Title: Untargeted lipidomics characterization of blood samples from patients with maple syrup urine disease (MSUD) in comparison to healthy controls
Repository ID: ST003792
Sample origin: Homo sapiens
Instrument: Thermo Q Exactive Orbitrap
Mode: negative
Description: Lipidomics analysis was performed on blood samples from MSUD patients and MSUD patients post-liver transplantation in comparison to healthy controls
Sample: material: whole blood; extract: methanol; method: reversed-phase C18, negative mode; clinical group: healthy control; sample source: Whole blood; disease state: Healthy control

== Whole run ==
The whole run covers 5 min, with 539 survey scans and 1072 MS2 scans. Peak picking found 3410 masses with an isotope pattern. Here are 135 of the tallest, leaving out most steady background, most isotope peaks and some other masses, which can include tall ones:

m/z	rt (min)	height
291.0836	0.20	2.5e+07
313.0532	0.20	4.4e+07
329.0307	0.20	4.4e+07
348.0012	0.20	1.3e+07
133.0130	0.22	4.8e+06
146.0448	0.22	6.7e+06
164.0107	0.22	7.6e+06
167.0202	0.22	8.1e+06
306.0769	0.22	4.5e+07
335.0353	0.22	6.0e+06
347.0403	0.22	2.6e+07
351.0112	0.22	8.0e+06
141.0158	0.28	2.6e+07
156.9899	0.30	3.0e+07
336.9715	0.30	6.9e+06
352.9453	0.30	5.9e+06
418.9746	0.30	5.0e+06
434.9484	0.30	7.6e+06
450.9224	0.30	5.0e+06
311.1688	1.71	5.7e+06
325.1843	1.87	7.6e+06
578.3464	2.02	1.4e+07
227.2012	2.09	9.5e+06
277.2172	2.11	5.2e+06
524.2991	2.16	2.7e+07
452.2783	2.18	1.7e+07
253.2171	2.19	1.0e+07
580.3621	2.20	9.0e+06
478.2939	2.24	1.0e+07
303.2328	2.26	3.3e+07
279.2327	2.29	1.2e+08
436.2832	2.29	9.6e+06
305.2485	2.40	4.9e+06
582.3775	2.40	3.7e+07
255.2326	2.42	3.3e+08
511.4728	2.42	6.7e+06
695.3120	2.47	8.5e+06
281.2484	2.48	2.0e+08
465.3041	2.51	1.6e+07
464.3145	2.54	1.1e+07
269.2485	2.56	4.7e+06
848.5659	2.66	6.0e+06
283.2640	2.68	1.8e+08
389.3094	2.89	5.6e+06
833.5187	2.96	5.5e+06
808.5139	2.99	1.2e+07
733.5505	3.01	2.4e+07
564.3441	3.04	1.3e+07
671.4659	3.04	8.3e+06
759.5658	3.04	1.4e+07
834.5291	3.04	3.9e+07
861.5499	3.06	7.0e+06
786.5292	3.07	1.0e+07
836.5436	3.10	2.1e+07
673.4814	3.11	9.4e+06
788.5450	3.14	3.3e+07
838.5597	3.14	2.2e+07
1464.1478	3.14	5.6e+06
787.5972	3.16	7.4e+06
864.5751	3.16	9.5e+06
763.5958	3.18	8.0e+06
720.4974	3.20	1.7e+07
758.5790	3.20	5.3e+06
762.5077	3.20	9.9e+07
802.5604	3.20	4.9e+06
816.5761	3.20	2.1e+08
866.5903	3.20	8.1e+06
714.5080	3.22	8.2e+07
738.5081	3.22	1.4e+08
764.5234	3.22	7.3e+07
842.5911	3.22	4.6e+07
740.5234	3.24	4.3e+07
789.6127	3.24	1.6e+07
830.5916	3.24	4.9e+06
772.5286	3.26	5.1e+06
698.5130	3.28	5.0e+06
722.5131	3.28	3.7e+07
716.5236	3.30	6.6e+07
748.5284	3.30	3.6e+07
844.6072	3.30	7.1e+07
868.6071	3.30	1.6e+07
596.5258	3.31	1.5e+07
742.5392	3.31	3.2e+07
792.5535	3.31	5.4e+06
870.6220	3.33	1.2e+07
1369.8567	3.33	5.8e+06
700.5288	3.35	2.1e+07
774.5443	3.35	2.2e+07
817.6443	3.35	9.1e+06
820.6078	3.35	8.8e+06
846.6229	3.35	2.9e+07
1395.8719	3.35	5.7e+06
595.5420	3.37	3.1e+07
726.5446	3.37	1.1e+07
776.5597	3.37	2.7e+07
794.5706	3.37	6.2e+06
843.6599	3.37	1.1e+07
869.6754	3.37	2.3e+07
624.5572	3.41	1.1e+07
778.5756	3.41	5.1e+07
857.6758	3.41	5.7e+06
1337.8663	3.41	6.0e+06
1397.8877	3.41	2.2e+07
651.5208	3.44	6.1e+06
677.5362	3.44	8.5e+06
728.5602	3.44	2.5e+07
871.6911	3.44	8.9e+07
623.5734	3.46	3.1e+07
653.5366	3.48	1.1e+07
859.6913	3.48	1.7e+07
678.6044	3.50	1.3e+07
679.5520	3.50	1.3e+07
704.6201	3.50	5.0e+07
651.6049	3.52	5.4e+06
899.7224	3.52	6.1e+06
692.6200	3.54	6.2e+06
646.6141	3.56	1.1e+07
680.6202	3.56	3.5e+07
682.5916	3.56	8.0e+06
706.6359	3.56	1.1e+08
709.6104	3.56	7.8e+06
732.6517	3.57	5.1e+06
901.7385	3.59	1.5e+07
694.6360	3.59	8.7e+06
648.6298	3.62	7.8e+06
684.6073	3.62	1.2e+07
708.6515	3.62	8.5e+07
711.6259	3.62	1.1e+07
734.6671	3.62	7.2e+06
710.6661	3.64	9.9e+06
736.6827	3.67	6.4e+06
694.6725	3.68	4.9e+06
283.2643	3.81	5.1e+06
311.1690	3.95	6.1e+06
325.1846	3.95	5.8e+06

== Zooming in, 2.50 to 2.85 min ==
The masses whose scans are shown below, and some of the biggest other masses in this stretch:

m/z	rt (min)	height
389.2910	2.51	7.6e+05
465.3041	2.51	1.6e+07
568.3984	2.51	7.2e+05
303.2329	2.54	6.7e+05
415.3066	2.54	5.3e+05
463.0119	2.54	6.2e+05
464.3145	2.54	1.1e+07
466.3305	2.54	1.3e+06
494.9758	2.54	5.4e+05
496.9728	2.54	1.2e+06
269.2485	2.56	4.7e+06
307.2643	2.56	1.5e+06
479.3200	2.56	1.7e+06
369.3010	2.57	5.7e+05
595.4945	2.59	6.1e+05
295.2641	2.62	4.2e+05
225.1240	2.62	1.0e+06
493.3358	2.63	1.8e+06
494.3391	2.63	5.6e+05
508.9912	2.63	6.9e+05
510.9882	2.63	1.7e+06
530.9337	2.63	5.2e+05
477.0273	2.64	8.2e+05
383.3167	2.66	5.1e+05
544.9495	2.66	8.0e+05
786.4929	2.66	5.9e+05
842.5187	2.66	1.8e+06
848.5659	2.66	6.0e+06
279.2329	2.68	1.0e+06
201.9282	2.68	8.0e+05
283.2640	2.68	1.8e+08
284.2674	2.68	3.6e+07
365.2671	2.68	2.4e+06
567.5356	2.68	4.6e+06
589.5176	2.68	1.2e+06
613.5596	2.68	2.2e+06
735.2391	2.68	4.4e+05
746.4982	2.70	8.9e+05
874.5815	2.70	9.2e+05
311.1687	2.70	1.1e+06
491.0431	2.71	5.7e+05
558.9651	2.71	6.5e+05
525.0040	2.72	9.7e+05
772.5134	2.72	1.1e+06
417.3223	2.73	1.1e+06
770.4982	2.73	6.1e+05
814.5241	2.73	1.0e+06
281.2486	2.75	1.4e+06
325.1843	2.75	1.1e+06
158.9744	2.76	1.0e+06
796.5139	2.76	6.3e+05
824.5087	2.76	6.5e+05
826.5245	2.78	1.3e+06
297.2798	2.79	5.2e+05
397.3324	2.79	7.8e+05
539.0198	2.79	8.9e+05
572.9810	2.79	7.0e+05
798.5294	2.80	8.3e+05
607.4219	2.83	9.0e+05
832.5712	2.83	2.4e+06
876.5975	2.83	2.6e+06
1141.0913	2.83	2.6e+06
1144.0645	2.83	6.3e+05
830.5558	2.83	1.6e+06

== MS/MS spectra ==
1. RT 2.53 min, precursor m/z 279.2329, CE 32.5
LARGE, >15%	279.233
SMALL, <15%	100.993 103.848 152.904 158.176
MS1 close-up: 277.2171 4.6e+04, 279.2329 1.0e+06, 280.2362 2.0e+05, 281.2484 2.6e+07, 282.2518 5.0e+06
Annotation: Best ion formula, uncertain: C18H31O2-. May be an in-source fragment.

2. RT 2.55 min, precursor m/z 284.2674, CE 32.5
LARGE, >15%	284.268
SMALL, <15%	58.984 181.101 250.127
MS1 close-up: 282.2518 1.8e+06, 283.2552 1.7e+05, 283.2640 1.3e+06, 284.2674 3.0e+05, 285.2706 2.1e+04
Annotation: Best ion formula, uncertain: C18H35O2-. The selected precursor is its M+1 isotope peak.

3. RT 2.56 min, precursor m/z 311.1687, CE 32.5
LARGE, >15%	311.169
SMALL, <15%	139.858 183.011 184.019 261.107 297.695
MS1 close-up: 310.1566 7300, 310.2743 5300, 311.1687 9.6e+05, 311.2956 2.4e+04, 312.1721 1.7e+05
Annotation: C17H27O3S-; most likely C17H28O3S as [M-H]-. No structure assigned.
Chance of each structure for C17H28O3S [M-H]-: 4-undecan-3-ylbenzenesulfonic acid, CCCCCCCCC(CC)c1ccc(S(=O)(=O)O)cc1 0.22 | 4-undecylbenzenesulfonic acid, CCCCCCCCCCCc1ccc(S(=O)(=O)O)cc1 0.10 | C11-LAS, CCCCCCC(CCCC)c1ccc(S(=O)(=O)O)cc1 0.04 | 4-undecan-2-ylbenzenesulfonic acid, CCCCCCCCCC(C)c1ccc(S(=O)(=O)O)cc1 0.04 | something else 0.60
Peak assignments: 183.011 = C8H7O3S- | 184.019 = C8H8O3S-• | 311.169 = C17H27O3S- (precursor)

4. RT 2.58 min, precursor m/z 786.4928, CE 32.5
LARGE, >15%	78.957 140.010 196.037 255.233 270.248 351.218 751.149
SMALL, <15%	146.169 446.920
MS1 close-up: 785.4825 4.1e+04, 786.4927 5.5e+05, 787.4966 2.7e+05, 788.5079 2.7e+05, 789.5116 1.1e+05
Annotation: Best ion formula, uncertain: C41H73NO11P-.
Peak assignments: 140.010 = C6H4O4-• | 196.037 = C5H11NO5P- | 255.233 = C16H31O2- | 351.218 = C20H31O5-

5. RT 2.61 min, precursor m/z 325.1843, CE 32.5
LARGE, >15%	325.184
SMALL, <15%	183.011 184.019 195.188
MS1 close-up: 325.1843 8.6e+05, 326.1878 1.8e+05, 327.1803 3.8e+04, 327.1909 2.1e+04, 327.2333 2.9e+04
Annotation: Tentatively Dodecylbenzenesulfonic acid, CCCCCCCCCCCCc1ccc(S(=O)(=O)O)cc1 or a related isomer (C18H30O3S, [M-H]-). Likely class: Benzene and substituted derivatives.
Chance of each structure for C18H30O3S [M-H]-: Dodecylbenzenesulfonic acid, CCCCCCCCCCCCc1ccc(S(=O)(=O)O)cc1 0.32 | 4-dodecan-3-ylbenzenesulfonic acid, CCCCCCCCCC(CC)c1ccc(S(=O)(=O)O)cc1 0.13 | 2-dodecylbenzenesulfonic acid, CCCCCCCCCCCCc1ccccc1S(=O)(=O)O 0.08 | 4-(4,6,8-trimethylnonan-2-yl)benzenesulfonic acid, CC(C)CC(C)CC(C)CC(C)c1ccc(S(=O)(=O)O)cc1 0.05 | something else 0.42
Peak assignments: 183.011 = C8H7O3S- | 184.019 = C8H8O3S-• | 325.184 = C18H29O3S- (precursor)

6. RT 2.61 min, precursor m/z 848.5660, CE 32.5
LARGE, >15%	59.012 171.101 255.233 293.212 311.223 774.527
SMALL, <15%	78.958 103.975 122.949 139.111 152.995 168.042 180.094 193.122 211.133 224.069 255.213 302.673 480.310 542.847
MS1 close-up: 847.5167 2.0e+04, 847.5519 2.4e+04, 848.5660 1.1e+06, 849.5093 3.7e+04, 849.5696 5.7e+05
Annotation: Ion formula C44H83NO12P-; adduct and structure open. Likely class: Glycerophospholipids.
Peak assignments: 168.042 = C4H11NO4P- | 171.101 = C9H15O3- | 193.122 = C12H17O2- | 211.133 = C12H19O3- | 224.069 = C7H15NO5P- | 255.233 = C16H31O2- | 293.212 = C18H29O3- | 311.223 = C18H31O4- | 774.527 = C41H77NO10P-

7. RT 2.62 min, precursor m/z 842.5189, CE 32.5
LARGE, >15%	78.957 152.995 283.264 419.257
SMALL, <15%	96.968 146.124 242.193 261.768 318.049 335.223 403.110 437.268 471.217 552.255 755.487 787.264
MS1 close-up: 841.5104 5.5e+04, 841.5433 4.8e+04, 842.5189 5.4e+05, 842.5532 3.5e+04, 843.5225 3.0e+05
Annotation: Ion formula C44H77NO12P-; adduct and structure open. Likely class: Glycerophospholipids.
Peak assignments: 152.995 = C3H6O5P- | 283.264 = C18H35O2- | 419.257 = C21H40O6P- | 437.268 = C28H37O4- | 755.487 = C41H72O10P-

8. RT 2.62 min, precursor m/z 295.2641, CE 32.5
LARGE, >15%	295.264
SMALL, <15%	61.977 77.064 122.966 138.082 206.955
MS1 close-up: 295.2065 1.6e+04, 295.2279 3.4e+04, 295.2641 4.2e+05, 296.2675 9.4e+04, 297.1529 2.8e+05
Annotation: Best ion formula, uncertain: C19H35O2-. May be an in-source fragment.

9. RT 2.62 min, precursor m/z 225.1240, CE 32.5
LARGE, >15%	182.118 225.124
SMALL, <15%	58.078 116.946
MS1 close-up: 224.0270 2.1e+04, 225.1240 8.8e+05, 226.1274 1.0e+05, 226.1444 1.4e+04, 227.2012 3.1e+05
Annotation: Best ion formula, uncertain: C11H17N2O3-.
Chance of each structure for C11H18N2O3 [M-H]-: pentobarbital, CCCC(C)C1(CC)C(=O)NC(=O)NC1=O 0.27 | something else 0.73
Peak assignments: 182.118 = C10H16NO2- | 225.124 = C11H17N2O3- (precursor)

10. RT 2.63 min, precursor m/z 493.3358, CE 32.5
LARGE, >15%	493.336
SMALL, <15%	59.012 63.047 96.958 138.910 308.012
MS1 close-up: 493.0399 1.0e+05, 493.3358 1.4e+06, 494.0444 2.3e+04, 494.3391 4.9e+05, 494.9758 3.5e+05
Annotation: Best ion formula, uncertain: C29H49O4S-.

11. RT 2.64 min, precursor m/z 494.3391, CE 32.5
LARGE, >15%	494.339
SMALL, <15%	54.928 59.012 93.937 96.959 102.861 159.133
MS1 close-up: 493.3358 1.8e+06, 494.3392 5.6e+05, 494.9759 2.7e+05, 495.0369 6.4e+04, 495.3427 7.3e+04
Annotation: Best ion formula, uncertain: C29H49O4S-. The selected precursor is its M+1 isotope peak.

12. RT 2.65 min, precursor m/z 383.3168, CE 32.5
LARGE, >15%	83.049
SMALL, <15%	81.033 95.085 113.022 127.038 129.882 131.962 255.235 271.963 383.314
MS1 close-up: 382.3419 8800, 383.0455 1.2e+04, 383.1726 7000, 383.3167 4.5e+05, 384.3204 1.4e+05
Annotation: C23H43O4-; most likely C23H44O4 as [M-H]-. No structure assigned. Some main peaks are unassigned, so the spectrum may be mixed.

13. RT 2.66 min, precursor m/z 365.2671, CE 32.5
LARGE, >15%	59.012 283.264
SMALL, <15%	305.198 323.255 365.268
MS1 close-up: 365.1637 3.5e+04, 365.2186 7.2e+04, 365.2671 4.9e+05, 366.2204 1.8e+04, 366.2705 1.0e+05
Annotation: Best ion formula, uncertain: C20H38NaO4-. Another ion of the same compound would help confirm this.
Peak assignments: 283.264 = C18H35O2- | 365.268 = C20H38NaO4- (precursor)

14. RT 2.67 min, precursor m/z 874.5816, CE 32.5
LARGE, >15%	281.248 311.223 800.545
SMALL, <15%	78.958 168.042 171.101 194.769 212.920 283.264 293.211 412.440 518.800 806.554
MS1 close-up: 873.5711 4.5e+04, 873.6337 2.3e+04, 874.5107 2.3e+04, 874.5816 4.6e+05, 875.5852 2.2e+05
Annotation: Tentatively the lipid PC 36:3;O2 (C44H82NO10P, [M+CH3COO]-).
Peak assignments: 168.042 = C4H11NO4P- | 171.101 = C9H15O3- | 281.248 = C18H33O2- | 283.264 = C18H35O2- | 293.211 = C18H29O3- | 311.223 = C18H31O4- | 800.545 = C43H79NO10P- | 806.554 = C42H81NO11P-

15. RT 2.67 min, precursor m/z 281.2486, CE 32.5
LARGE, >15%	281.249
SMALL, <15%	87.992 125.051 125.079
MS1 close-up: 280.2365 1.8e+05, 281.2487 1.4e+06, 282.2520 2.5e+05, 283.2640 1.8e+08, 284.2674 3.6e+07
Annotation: Ion formula C18H33O2-; adduct and structure open. May be an in-source fragment.

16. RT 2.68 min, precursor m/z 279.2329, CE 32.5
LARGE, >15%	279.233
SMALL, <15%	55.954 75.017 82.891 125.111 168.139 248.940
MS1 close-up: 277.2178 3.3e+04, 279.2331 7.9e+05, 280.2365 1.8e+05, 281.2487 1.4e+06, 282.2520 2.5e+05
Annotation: Best ion formula, uncertain: C18H31O2-.

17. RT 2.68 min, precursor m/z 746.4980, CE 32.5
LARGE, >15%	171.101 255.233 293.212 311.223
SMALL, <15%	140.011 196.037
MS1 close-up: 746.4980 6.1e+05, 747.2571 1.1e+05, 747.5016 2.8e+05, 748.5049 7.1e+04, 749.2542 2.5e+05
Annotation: C39H73NO10P-; most likely C39H74NO10P as [M-H]-. No structure assigned.
Peak assignments: 140.011 = C2H7NO4P- | 171.101 = C9H15O3- | 196.037 = C5H11NO5P- | 255.233 = C16H31O2- | 293.212 = C18H29O3- | 311.223 = C18H31O4-

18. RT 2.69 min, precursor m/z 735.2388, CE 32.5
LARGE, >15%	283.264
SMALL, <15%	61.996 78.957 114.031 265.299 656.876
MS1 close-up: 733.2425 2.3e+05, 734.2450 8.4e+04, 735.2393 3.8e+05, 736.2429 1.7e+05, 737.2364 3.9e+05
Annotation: Tentative formulas, best first: C49H35O7-, score 0.34. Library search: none.

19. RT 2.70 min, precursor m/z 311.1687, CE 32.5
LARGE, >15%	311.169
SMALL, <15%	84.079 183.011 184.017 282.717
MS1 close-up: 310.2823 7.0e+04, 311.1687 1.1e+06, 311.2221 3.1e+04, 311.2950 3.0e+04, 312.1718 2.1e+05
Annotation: [M-H]- of C17H28O3S; probably C11-LAS, CCCCCCC(CCCC)c1ccc(S(=O)(=O)O)cc1 or a near isomer. Likely class: Benzene and substituted derivatives.
Chance of each structure for C17H28O3S [M-H]-: C11-LAS, CCCCCCC(CCCC)c1ccc(S(=O)(=O)O)cc1 0.35 | 4-undecan-3-ylbenzenesulfonic acid, CCCCCCCCC(CC)c1ccc(S(=O)(=O)O)cc1 0.20 | 4-undecylbenzenesulfonic acid, CCCCCCCCCCCc1ccc(S(=O)(=O)O)cc1 0.09 | 4-undecan-2-ylbenzenesulfonic acid, CCCCCCCCCC(C)c1ccc(S(=O)(=O)O)cc1 0.05 | something else 0.31
Peak assignments: 183.011 = C8H7O3S- | 311.169 = C17H27O3S- (precursor)

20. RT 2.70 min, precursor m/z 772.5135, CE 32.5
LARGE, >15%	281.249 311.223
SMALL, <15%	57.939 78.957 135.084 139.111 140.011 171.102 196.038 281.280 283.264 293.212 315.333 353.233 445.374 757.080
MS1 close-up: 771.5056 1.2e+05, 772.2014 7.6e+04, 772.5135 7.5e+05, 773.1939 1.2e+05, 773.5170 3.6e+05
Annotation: [M-H]- of PE 36:3;O2, C41H76NO10P.
Peak assignments: 171.102 = C9H15O3- | 196.038 = C5H11NO5P- | 281.249 = C18H33O2- | 283.264 = C18H35O2- | 293.212 = C18H29O3- | 311.223 = C18H31O4- | 353.233 = C20H33O5-

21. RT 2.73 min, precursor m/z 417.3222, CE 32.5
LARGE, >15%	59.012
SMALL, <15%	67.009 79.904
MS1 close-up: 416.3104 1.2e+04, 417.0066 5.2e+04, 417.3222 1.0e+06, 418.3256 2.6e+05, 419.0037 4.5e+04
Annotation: Best ion formula, uncertain: C23H45O6-. Some main peaks are unassigned, so the spectrum may be mixed.

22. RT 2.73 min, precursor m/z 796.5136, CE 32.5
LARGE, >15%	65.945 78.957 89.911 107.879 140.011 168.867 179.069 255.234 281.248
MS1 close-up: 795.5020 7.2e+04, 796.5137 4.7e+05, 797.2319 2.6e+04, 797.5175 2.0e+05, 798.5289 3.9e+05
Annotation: Tentatively the lipid PE 38:5;O2 (C43H76NO10P, [M-H]-).

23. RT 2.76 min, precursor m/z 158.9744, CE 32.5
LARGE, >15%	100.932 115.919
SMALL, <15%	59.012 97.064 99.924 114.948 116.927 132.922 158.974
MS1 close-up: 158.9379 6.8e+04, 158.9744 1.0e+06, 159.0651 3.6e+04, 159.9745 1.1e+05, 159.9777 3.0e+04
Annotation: Reads as inorganic or metal-containing ion.

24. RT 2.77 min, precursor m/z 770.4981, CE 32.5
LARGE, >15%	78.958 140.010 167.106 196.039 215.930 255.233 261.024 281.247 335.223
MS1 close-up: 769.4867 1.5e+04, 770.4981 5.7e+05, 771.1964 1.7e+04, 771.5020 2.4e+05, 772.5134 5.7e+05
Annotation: Tentatively the lipid PE 36:4;O2 (C41H74NO10P, [M-H]-).
Peak assignments: 140.010 = C6H4O4-• | 167.106 = C10H15O2- | 255.233 = C16H31O2- | 281.247 = C18H33O2- | 335.223 = C20H31O4-

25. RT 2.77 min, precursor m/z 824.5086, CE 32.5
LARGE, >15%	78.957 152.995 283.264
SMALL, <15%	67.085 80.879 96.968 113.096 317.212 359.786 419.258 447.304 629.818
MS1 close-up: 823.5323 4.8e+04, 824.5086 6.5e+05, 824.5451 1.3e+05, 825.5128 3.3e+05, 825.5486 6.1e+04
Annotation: Ion formula C44H75NO11P-; adduct and structure open. Likely class: Glycerophospholipids.
Peak assignments: 152.995 = C3H6O5P- | 283.264 = C18H35O2- | 317.212 = C20H29O3- | 419.258 = C28H35O3- | 447.304 = C34H39-

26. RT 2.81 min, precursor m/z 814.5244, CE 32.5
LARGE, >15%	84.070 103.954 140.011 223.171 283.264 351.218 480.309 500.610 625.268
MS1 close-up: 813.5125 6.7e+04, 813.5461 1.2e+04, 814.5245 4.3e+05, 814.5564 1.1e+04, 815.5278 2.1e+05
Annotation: Likely the lipid PE 38:4;O3 (C43H78NO11P, [M-H]-).
Peak assignments: 140.011 = C2H7NO4P- | 283.264 = C18H35O2- | 480.309 = C23H47NO7P-

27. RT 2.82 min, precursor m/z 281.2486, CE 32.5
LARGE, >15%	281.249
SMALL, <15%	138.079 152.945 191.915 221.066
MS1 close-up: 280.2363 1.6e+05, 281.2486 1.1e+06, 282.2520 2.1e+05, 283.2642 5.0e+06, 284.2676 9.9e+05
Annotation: Ion formula C18H33O2-; adduct and structure open. May be an in-source fragment.

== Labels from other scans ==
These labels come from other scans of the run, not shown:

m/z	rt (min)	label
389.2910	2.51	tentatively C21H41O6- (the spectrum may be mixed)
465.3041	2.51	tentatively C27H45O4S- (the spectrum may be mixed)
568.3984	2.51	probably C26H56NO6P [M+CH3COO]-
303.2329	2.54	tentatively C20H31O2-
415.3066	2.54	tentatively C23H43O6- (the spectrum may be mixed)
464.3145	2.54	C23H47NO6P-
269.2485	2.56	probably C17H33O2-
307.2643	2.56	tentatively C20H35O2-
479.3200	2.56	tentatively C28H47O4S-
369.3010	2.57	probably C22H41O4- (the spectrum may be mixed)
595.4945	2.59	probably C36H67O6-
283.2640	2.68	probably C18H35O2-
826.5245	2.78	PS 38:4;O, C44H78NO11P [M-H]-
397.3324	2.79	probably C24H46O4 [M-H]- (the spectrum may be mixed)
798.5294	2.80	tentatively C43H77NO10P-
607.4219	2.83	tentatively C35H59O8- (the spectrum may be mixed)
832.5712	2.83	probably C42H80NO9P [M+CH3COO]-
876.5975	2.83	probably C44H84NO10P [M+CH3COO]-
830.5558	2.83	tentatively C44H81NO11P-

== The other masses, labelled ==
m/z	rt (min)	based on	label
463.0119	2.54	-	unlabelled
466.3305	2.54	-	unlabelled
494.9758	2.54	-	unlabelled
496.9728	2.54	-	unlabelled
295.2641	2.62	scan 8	tentatively C19H35O2-
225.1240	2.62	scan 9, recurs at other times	tentatively C11H17N2O3- (perhaps background, or a peak's tail)
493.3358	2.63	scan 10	tentatively C29H49O4S-
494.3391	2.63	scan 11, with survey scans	probably an isotope peak of 493.3358
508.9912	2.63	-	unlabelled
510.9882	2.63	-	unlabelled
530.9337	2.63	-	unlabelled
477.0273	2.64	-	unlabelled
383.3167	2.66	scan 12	probably C23H44O4 [M-H]- (the spectrum may be mixed)
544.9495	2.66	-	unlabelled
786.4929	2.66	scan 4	tentatively C41H73NO11P-
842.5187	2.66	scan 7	C44H77NO12P-
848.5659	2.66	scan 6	C44H83NO12P-
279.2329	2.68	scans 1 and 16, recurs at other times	tentatively C18H31O2- (perhaps background, or a peak's tail)
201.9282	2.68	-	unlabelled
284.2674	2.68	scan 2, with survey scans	probably an isotope peak of 283.2640
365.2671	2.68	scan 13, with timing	probably [M-H+CH3COONa]- of the molecule that gives 283.2640 (C18H36O2)
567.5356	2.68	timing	probably [2M-H]- of the molecule that gives 283.2640 (C18H36O2)
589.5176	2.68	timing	probably [2M+Na-2H]- of the molecule that gives 283.2640 (C18H36O2)
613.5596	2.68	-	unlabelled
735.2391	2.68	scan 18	unlabelled
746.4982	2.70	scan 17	probably C39H74NO10P [M-H]-
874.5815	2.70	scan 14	tentatively PC 36:3;O2, C44H82NO10P [M+CH3COO]-
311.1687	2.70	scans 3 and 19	likely C11-LAS or an isomer, C17H28O3S [M-H]-, usually a lab contaminant
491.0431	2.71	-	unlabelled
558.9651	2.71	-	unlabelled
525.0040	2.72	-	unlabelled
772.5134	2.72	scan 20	PE 36:3;O2, C41H76NO10P [M-H]-
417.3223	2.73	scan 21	tentatively C23H45O6- (the spectrum may be mixed)
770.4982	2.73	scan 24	tentatively PE 36:4;O2, C41H74NO10P [M-H]-
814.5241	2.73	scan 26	likely PE 38:4;O3, C43H78NO11P [M-H]-
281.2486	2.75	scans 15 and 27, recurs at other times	probably C18H33O2- (perhaps background, or a peak's tail)
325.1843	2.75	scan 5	tentatively Dodecylbenzenesulfonic acid or an isomer, C18H30O3S [M-H]-, usually a lab contaminant
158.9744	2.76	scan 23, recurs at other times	probably an inorganic or metal-containing ion (perhaps background, or a peak's tail)
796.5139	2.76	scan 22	tentatively PE 38:5;O2, C43H76NO10P [M-H]-
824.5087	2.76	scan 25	C44H75NO11P-
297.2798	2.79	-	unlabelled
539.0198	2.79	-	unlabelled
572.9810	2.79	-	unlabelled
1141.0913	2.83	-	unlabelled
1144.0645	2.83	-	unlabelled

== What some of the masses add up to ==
- At 2.68 min, 4 masses probably come from one molecule, C18H36O2: 283.2640 [M-H]-, 365.2671 [M-H+CH3COONa]-, 567.5356 [2M-H]- and 589.5176 [2M+Na-2H]-.